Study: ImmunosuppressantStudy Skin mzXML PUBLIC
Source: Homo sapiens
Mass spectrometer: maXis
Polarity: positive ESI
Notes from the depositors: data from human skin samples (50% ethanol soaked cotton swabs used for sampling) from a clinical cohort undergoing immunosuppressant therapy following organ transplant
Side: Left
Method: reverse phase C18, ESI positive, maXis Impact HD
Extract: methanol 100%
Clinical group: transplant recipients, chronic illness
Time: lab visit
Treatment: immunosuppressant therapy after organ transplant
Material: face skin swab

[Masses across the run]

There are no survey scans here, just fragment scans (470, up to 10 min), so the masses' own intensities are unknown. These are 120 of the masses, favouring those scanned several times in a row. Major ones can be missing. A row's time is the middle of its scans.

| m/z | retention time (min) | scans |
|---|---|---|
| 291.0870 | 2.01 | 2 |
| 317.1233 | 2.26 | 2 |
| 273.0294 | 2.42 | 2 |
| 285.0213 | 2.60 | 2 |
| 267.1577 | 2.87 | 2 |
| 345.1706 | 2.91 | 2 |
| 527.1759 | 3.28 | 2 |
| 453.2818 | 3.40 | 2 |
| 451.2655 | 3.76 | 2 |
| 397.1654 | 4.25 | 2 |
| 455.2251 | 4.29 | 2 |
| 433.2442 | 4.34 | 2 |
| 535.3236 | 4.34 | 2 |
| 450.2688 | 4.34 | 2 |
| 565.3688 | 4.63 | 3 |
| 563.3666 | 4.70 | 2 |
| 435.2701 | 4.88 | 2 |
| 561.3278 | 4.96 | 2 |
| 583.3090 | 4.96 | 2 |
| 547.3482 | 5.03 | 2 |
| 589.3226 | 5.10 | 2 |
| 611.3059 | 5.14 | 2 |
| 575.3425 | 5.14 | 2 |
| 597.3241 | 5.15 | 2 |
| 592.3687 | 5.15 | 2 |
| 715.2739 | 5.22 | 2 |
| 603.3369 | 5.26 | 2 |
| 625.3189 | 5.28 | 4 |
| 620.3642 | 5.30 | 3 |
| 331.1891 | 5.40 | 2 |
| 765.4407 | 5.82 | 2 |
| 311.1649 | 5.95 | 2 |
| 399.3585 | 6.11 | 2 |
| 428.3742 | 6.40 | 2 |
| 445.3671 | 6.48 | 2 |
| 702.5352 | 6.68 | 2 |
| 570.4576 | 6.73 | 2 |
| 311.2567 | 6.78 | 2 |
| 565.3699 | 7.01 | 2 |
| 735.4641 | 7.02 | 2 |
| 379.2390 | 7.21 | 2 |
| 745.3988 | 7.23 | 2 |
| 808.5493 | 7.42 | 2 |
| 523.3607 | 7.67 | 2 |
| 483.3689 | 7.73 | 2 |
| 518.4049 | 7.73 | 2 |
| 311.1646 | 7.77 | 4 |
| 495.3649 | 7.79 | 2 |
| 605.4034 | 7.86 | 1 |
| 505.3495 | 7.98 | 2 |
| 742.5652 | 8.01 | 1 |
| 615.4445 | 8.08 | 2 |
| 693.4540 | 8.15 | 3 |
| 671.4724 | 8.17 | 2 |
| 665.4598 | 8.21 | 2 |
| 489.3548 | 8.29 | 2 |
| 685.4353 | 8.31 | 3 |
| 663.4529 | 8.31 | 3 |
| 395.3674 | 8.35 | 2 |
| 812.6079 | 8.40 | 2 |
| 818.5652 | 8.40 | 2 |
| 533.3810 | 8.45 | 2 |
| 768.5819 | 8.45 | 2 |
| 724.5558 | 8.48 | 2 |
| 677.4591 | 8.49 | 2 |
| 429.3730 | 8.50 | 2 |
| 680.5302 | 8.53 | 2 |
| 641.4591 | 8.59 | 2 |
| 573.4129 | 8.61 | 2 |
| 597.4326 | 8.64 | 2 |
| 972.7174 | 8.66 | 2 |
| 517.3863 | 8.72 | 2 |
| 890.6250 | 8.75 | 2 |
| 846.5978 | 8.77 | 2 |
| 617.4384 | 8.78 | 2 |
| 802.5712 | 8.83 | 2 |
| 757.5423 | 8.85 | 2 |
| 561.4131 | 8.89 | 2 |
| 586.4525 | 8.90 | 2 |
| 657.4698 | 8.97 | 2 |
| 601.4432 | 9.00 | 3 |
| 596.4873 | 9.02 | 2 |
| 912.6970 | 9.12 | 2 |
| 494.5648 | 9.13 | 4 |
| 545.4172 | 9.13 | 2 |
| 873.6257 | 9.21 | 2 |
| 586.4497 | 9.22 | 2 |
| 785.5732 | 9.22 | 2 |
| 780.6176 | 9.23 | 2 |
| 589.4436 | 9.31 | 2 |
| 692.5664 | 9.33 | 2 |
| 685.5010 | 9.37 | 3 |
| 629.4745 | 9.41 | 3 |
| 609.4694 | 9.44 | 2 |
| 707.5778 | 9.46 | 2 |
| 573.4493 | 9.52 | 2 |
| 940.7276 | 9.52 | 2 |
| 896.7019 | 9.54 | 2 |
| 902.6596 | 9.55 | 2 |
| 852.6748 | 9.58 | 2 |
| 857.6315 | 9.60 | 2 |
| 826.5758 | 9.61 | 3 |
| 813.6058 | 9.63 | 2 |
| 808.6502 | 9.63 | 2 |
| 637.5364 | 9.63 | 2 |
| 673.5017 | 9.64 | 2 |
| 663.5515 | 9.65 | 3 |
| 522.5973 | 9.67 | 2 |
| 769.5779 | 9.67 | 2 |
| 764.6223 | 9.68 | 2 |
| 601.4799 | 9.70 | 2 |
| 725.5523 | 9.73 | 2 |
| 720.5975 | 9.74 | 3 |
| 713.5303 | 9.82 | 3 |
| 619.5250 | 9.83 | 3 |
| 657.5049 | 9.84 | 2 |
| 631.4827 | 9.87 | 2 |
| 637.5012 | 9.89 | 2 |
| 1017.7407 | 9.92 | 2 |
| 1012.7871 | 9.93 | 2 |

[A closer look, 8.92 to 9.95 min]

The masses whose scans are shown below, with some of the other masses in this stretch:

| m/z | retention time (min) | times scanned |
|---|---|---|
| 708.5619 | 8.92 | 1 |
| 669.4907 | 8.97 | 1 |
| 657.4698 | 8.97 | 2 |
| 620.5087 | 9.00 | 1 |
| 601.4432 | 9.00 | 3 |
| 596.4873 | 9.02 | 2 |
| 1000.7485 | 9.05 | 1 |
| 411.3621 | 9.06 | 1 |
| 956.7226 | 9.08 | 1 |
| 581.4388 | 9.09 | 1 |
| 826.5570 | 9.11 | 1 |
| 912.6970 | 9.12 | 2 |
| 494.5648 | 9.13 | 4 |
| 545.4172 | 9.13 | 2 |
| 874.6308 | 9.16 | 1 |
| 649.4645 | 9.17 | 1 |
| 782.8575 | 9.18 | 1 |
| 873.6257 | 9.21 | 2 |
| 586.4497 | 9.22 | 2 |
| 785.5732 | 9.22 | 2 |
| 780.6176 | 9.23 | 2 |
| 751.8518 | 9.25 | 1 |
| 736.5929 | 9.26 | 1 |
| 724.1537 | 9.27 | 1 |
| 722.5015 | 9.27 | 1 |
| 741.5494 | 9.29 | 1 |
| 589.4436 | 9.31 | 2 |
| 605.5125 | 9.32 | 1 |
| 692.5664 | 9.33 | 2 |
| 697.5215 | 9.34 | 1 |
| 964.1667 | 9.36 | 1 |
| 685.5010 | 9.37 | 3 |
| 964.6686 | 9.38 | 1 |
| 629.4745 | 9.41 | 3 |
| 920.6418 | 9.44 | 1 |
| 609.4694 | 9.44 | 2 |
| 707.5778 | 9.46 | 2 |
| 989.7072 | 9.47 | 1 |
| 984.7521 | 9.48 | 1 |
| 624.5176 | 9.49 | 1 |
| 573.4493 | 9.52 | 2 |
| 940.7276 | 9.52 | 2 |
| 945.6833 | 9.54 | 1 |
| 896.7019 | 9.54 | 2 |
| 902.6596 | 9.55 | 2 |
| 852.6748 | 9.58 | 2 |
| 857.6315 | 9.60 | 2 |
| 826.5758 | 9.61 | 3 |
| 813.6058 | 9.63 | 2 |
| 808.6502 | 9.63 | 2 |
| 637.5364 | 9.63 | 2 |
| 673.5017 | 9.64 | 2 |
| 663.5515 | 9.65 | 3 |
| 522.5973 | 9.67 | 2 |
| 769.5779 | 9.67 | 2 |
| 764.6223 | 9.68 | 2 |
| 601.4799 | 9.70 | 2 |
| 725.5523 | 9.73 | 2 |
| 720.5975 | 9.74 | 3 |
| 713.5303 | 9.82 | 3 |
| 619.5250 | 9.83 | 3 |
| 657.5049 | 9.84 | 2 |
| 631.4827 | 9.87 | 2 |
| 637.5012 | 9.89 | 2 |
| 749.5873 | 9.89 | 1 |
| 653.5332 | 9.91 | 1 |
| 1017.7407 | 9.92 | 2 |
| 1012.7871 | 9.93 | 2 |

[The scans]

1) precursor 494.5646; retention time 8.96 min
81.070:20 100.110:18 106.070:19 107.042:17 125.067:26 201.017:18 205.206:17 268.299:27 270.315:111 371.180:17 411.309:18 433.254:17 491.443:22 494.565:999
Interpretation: [M]+ of C34H72N; a weak lead is Dihexadecyldimethylammonium, CCCCCCCCCCCCCCCC[N+](C)(C)CCCCCCCCCCCCCCCC or something close to it.

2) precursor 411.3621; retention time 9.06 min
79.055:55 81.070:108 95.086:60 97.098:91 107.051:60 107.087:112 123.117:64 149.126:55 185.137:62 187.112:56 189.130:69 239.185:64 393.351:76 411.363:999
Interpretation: Tentative composition C29H47O+.

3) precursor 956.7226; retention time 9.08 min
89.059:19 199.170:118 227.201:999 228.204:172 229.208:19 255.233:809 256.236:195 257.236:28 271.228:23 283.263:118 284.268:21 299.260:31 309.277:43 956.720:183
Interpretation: Ion C50H102NO15+, likely [M+NH4]+ of C50H98O15; structure open. Likely class: Glycerolipids.
Annotated peaks: 199.170 C12H23O2+; 227.201 C14H27O2+; 255.233 C16H31O2+; 283.263 C18H35O2+; 956.720 precursor
Ranked candidates for C50H98O15 [M+NH4]+: CCCCCCCCCCCCCC(=O)OCCOCCOCCOCCOCCOCCOCCOCCOCCOCCOCCOCCOC(=O)CCCCCCCCCCC (in silico), p=0.22; none of these, p=0.78

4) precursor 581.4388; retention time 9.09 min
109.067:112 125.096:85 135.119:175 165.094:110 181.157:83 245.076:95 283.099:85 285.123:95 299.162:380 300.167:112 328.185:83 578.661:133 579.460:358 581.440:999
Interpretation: Tentative composition C32H62NaO7+. This ion alone may not settle the call.

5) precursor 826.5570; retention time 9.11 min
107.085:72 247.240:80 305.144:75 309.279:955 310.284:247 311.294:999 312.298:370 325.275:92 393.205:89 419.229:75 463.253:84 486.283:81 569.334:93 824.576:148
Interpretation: Unknown.

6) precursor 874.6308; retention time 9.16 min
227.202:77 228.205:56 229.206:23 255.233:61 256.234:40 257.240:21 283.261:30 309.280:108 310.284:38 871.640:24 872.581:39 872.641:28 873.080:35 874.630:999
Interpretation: No confident match or formula.

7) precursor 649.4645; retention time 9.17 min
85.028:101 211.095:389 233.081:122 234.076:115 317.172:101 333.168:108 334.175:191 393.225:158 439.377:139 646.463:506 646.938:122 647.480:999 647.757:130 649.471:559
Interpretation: Small ions: 85.028 C4H5O2+.

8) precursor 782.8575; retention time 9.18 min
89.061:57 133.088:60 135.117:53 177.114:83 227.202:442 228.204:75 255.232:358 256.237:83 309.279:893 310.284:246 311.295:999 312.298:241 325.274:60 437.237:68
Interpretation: Small ions: 135.117 C10H15+, 89.061 C4H9O2+.

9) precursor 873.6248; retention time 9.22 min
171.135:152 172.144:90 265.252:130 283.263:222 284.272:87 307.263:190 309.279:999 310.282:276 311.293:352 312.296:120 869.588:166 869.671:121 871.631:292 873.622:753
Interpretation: Ion C46H90NaO13+, likely [M+Na]+ of C46H90O13; structure open. Likely class: Glycerolipids. This ion alone may not settle the call.
Annotated peaks: 265.252 C18H33O+; 283.263 C18H35O2+; 307.263 C20H35O2+; 309.279 C20H37O2+; 311.293 C20H39O2+; 873.622 precursor

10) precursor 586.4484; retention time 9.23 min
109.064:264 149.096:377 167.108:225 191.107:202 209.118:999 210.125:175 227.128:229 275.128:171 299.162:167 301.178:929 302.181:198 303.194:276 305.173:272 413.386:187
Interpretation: Not annotated.

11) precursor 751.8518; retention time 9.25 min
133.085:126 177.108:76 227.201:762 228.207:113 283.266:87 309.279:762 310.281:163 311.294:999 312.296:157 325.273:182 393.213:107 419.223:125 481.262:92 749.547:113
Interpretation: Not annotated.

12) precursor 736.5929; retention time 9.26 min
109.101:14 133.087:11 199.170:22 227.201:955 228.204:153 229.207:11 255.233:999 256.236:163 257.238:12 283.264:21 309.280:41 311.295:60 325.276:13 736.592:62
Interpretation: Ion C40H82NO10+, likely [M+NH4]+ of C40H78O10; structure open. Likely class: Glycerolipids. This scan alone may not settle the call.
Annotated peaks: 227.201 C14H27O2+; 255.233 C16H31O2+; 309.280 C20H37O2+; 311.295 C20H39O2+; 736.592 precursor
Ranked candidates for C40H78O10 [M+NH4]+: CCCCCCCCCCCCCC(=O)OCCOCCOCCOCCOCCOCCOCCOC(=O)CCCCCCCCCCC (in silico), p=0.15; none of these, p=0.85

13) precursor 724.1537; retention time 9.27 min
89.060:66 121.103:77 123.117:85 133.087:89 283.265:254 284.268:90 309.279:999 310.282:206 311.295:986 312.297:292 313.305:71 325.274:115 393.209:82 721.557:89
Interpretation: Small ions: 123.117 C9H15+, 89.060 C4H9O2+.

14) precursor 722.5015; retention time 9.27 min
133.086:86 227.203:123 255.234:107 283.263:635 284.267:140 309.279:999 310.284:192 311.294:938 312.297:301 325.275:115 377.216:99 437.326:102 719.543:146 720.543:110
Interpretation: Tentative composition C35H73NNaO12+. This ion alone may not settle the call.
Annotated peaks: 133.086 C6H13O3+; 283.263 C18H35O2+; 309.279 C20H37O2+; 311.294 C20H39O2+; 325.275 C20H37O3+

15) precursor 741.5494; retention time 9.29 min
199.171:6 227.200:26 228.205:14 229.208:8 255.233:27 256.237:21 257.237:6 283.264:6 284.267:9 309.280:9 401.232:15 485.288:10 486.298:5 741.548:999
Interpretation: Elutes with scan 12, and together they fit one molecule, C40H78O10, as [M+NH4]+ there and [M+Na]+ here. So this ion is probably C40H78NaO10+.

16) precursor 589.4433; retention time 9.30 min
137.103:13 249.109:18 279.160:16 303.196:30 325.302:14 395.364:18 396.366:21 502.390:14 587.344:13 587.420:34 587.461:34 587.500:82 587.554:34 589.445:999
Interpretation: Tentative composition C36H61O6+. This scan alone may not settle the call.

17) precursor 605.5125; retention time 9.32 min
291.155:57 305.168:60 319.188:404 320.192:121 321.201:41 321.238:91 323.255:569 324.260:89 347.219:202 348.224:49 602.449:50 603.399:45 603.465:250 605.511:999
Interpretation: Ion C36H70NaO5+, likely [M+Na]+ of C36H70O5; structure open. This ion alone may not settle the call.
Annotated peaks: 321.238 C18H34NaO3+; 323.255 C18H36NaO3+; 605.511 precursor

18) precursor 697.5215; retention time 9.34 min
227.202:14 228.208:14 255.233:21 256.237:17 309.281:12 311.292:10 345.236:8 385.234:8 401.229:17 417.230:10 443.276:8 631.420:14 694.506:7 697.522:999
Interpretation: The ion is C38H74NaO9+. This ion alone may not settle the call.

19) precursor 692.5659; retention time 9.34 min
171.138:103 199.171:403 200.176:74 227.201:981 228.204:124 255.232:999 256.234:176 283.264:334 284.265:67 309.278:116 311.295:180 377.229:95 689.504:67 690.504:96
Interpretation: Ion C38H78NO9+, likely [M+NH4]+ of C38H74O9; structure open.
Annotated peaks: 171.138 C10H19O2+; 227.201 C14H27O2+; 255.232 C16H31O2+; 283.264 C18H35O2+; 309.278 C20H37O2+; 311.295 C20H39O2+
Ranked candidates for C38H74O9 [M+NH4]+: CCCCCCCCCCCCCC(=O)OCCOCCOCCOCCOCCOCCOC(=O)CCCCCCCCCCC (in silico), p=0.22; none of these, p=0.78

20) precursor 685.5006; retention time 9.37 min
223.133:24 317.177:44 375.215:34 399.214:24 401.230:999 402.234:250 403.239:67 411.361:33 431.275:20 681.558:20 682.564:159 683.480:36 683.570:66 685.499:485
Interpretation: Tentative composition C40H70NaO7+.
Annotated peaks: 317.177 C19H25O4+; 401.230 C22H34NaO5+; 685.499 precursor

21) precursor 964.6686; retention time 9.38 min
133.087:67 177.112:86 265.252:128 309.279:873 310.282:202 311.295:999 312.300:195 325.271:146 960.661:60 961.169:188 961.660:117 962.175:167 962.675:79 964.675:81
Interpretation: Small ions: 133.087 C6H13O3+.

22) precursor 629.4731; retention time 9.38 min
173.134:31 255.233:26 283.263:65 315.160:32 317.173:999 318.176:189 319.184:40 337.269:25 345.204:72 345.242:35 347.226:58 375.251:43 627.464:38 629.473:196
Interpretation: Tentative composition C37H66NaO6+. This ion alone may not settle the call.
Annotated peaks: 283.263 C18H35O2+; 345.204 C19H30NaO4+; 629.473 precursor

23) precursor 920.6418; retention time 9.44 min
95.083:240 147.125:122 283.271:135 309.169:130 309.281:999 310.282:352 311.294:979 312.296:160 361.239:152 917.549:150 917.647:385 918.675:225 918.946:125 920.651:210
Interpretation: No annotation.

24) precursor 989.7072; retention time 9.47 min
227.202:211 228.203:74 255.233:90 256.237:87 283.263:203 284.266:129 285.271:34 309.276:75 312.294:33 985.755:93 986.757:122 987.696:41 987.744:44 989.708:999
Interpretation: Tentative composition C52H102NaO15+. This ion alone may not settle the call.

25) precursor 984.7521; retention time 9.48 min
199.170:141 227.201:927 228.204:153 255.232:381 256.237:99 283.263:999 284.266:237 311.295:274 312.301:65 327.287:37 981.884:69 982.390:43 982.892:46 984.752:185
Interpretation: [M+NH4]+ of C52H102O15; a weak lead is CCCCCCCCCCCCCCCC(=O)OCCOCCOCCOCCOCCOCCOCCOCCOCCOCCOCCOCCOC(=O)CCCCCCCCCCC or something close to it. Likely class: Glycerolipids.
Annotated peaks: 199.170 C12H23O2+; 227.201 C14H27O2+; 255.232 C16H31O2+; 283.263 C18H35O2+; 311.295 C20H39O2+; 984.752 precursor
Ranked candidates for C52H102O15 [M+NH4]+: CCCCCCCCCCCCCCCC(=O)OCCOCCOCCOCCOCCOCCOCCOCCOCCOCCOCCOCCOC(=O)CCCCCCCCCCC, p=0.28; CCCCCCCCCCCCCCCCCC(=O)OCCOCCOCCOCCOCCOCCOCCOCCOCCOCCOCCOCCOC(=O)CCCCCCCCC, p=0.23; none of these, p=0.49

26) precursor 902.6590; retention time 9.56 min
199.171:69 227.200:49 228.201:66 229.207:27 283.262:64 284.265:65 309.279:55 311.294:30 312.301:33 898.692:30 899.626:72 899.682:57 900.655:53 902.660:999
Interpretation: Not annotated.

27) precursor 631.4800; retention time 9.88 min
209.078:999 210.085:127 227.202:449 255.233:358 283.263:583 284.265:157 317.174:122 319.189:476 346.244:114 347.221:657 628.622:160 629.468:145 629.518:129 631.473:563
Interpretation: Tentative formulas, best first: C34H68N2O6P+ 0.15.

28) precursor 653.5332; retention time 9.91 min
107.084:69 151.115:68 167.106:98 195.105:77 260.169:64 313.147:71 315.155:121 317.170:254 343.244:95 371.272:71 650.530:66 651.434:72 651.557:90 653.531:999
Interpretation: Unassigned.

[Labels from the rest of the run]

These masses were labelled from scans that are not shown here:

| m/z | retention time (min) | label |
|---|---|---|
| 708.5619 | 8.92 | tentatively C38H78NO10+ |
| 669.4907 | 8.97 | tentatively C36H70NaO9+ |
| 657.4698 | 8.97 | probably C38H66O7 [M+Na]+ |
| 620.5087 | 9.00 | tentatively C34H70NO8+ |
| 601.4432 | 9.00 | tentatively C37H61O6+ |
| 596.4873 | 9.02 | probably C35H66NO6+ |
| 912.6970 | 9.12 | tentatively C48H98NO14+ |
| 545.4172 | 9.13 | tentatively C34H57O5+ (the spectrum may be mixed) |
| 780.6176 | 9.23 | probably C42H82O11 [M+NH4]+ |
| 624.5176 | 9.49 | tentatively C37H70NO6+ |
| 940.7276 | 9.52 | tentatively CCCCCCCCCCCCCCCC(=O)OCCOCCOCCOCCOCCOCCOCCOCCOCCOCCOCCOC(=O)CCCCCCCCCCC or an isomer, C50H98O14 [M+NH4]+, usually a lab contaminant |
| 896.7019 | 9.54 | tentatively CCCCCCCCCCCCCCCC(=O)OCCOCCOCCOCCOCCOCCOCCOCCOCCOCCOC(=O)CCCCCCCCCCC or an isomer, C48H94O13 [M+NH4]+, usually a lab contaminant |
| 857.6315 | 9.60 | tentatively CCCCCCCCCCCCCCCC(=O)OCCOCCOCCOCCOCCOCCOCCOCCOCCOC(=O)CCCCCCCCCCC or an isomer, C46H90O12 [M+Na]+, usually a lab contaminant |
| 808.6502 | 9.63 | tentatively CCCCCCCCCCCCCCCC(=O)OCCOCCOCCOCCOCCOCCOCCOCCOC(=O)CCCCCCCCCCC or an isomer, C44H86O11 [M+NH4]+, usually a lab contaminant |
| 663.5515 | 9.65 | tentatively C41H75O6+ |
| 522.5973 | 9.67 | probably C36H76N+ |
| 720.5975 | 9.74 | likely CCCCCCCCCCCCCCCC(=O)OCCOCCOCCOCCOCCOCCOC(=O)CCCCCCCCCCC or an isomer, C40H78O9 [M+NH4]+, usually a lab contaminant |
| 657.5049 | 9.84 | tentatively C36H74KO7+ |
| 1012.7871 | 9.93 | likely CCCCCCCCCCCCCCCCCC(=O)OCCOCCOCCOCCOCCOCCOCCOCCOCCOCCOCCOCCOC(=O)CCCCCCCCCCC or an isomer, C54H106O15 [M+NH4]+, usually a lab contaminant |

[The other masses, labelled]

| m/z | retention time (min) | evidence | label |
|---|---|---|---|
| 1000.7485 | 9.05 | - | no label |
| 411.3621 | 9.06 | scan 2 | tentatively C29H47O+ |
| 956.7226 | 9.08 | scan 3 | probably C50H98O15 [M+NH4]+ |
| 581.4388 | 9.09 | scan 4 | tentatively C32H62NaO7+ |
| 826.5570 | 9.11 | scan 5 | no label |
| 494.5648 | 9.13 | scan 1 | tentatively Dihexadecyldimethylammonium or an isomer, C34H72N [M]+, usually a lab contaminant |
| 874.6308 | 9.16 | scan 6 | no label |
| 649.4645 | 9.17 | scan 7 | no label |
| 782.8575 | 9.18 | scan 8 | no label |
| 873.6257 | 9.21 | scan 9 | probably C46H90O13 [M+Na]+ |
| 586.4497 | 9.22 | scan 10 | no label |
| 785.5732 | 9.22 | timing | probably [M+Na]+ of the molecule that gives 780.6176 (C42H82O11) |
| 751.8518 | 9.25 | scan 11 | no label |
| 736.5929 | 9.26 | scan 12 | probably C40H78O10 [M+NH4]+ |
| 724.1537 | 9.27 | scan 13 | no label |
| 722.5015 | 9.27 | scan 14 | tentatively C35H73NNaO12+ |
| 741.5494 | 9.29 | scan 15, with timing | probably [M+Na]+ of the molecule that gives 736.5929 (C40H78O10) |
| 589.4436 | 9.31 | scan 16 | tentatively C36H61O6+ |
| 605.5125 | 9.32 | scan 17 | probably C36H70O5 [M+Na]+ |
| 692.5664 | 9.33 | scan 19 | probably C38H74O9 [M+NH4]+ |
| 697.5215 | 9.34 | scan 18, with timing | probably [M+Na]+ of the molecule that gives 692.5664 (C38H74O9) |
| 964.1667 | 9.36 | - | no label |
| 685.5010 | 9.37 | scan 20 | tentatively C40H70NaO7+ |
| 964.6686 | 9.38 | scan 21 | no label |
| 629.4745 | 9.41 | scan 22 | tentatively C37H66NaO6+ |
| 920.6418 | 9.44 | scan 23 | no label |
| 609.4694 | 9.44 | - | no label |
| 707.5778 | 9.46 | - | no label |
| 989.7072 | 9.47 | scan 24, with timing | probably [M+Na]+ of the molecule that gives 984.7521 (C52H102O15), usually a lab contaminant |
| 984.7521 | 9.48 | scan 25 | tentatively CCCCCCCCCCCCCCCC(=O)OCCOCCOCCOCCOCCOCCOCCOCCOCCOCCOCCOCCOC(=O)CCCCCCCCCCC or an isomer, C52H102O15 [M+NH4]+, usually a lab contaminant |
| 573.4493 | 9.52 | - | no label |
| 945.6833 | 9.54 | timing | probably [M+Na]+ of the molecule that gives 940.7276 (C50H98O14), usually a lab contaminant |
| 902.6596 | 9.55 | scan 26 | no label |
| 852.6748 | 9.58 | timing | probably [M+NH4]+ of the molecule that gives 857.6315 (C46H90O12), usually a lab contaminant |
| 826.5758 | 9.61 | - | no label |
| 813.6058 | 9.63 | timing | probably [M+Na]+ of the molecule that gives 808.6502 (C44H86O11), usually a lab contaminant |
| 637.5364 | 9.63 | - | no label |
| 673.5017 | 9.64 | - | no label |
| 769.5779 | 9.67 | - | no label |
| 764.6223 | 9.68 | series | probably a PEG-type polymer or detergent, in a series 44.026 Da apart in neutral mass |
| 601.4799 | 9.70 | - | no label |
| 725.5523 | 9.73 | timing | probably [M+Na]+ of the molecule that gives 720.5975 (C40H78O9), usually a lab contaminant |
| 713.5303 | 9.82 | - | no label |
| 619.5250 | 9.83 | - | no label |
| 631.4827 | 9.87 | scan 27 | no label |
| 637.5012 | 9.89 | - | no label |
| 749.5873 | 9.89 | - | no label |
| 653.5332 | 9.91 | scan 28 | no label |
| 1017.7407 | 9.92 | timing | probably [M+Na]+ of the molecule that gives 1012.7871 (C54H106O15), usually a lab contaminant |

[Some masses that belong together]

- At 9.23 min, 2 masses probably come from one molecule, C42H82O11: 780.6176 [M+NH4]+ and 785.5732 [M+Na]+.
- At 9.26 min, 2 masses probably come from one molecule, C40H78O10: 736.5929 [M+NH4]+ and 741.5494 [M+Na]+.
- At 9.33 min, 2 masses probably come from one molecule, C38H74O9: 692.5664 [M+NH4]+ and 697.5215 [M+Na]+.
- At 9.48 min, 2 masses probably come from one molecule, tentatively CCCCCCCCCCCCCCCC(=O)OCCOCCOCCOCCOCCOCCOCCOCCOCCOCCOCCOCCOC(=O)CCCCCCCCCCC or an isomer (C52H102O15), usually a lab contaminant: 984.7521 [M+NH4]+ and 989.7072 [M+Na]+.
- At 9.52 min, 2 masses probably come from one molecule, tentatively CCCCCCCCCCCCCCCC(=O)OCCOCCOCCOCCOCCOCCOCCOCCOCCOCCOCCOC(=O)CCCCCCCCCCC or an isomer (C50H98O14), usually a lab contaminant: 940.7276 [M+NH4]+ and 945.6833 [M+Na]+.
- At 9.60 min, 2 masses probably come from one molecule, tentatively CCCCCCCCCCCCCCCC(=O)OCCOCCOCCOCCOCCOCCOCCOCCOCCOC(=O)CCCCCCCCCCC or an isomer (C46H90O12), usually a lab contaminant: 857.6315 [M+Na]+ and 852.6748 [M+NH4]+.
- At 9.63 min, 2 masses probably come from one molecule, tentatively CCCCCCCCCCCCCCCC(=O)OCCOCCOCCOCCOCCOCCOCCOCCOC(=O)CCCCCCCCCCC or an isomer (C44H86O11), usually a lab contaminant: 808.6502 [M+NH4]+ and 813.6058 [M+Na]+.
- At 9.74 min, 2 masses probably come from one molecule, likely CCCCCCCCCCCCCCCC(=O)OCCOCCOCCOCCOCCOCCOC(=O)CCCCCCCCCCC or an isomer (C40H78O9), usually a lab contaminant: 720.5975 [M+NH4]+ and 725.5523 [M+Na]+.
- At 9.93 min, 2 masses probably come from one molecule, likely CCCCCCCCCCCCCCCCCC(=O)OCCOCCOCCOCCOCCOCCOCCOCCOCCOCCOCCOCCOC(=O)CCCCCCCCCCC or an isomer (C54H106O15), usually a lab contaminant: 1012.7871 [M+NH4]+ and 1017.7407 [M+Na]+.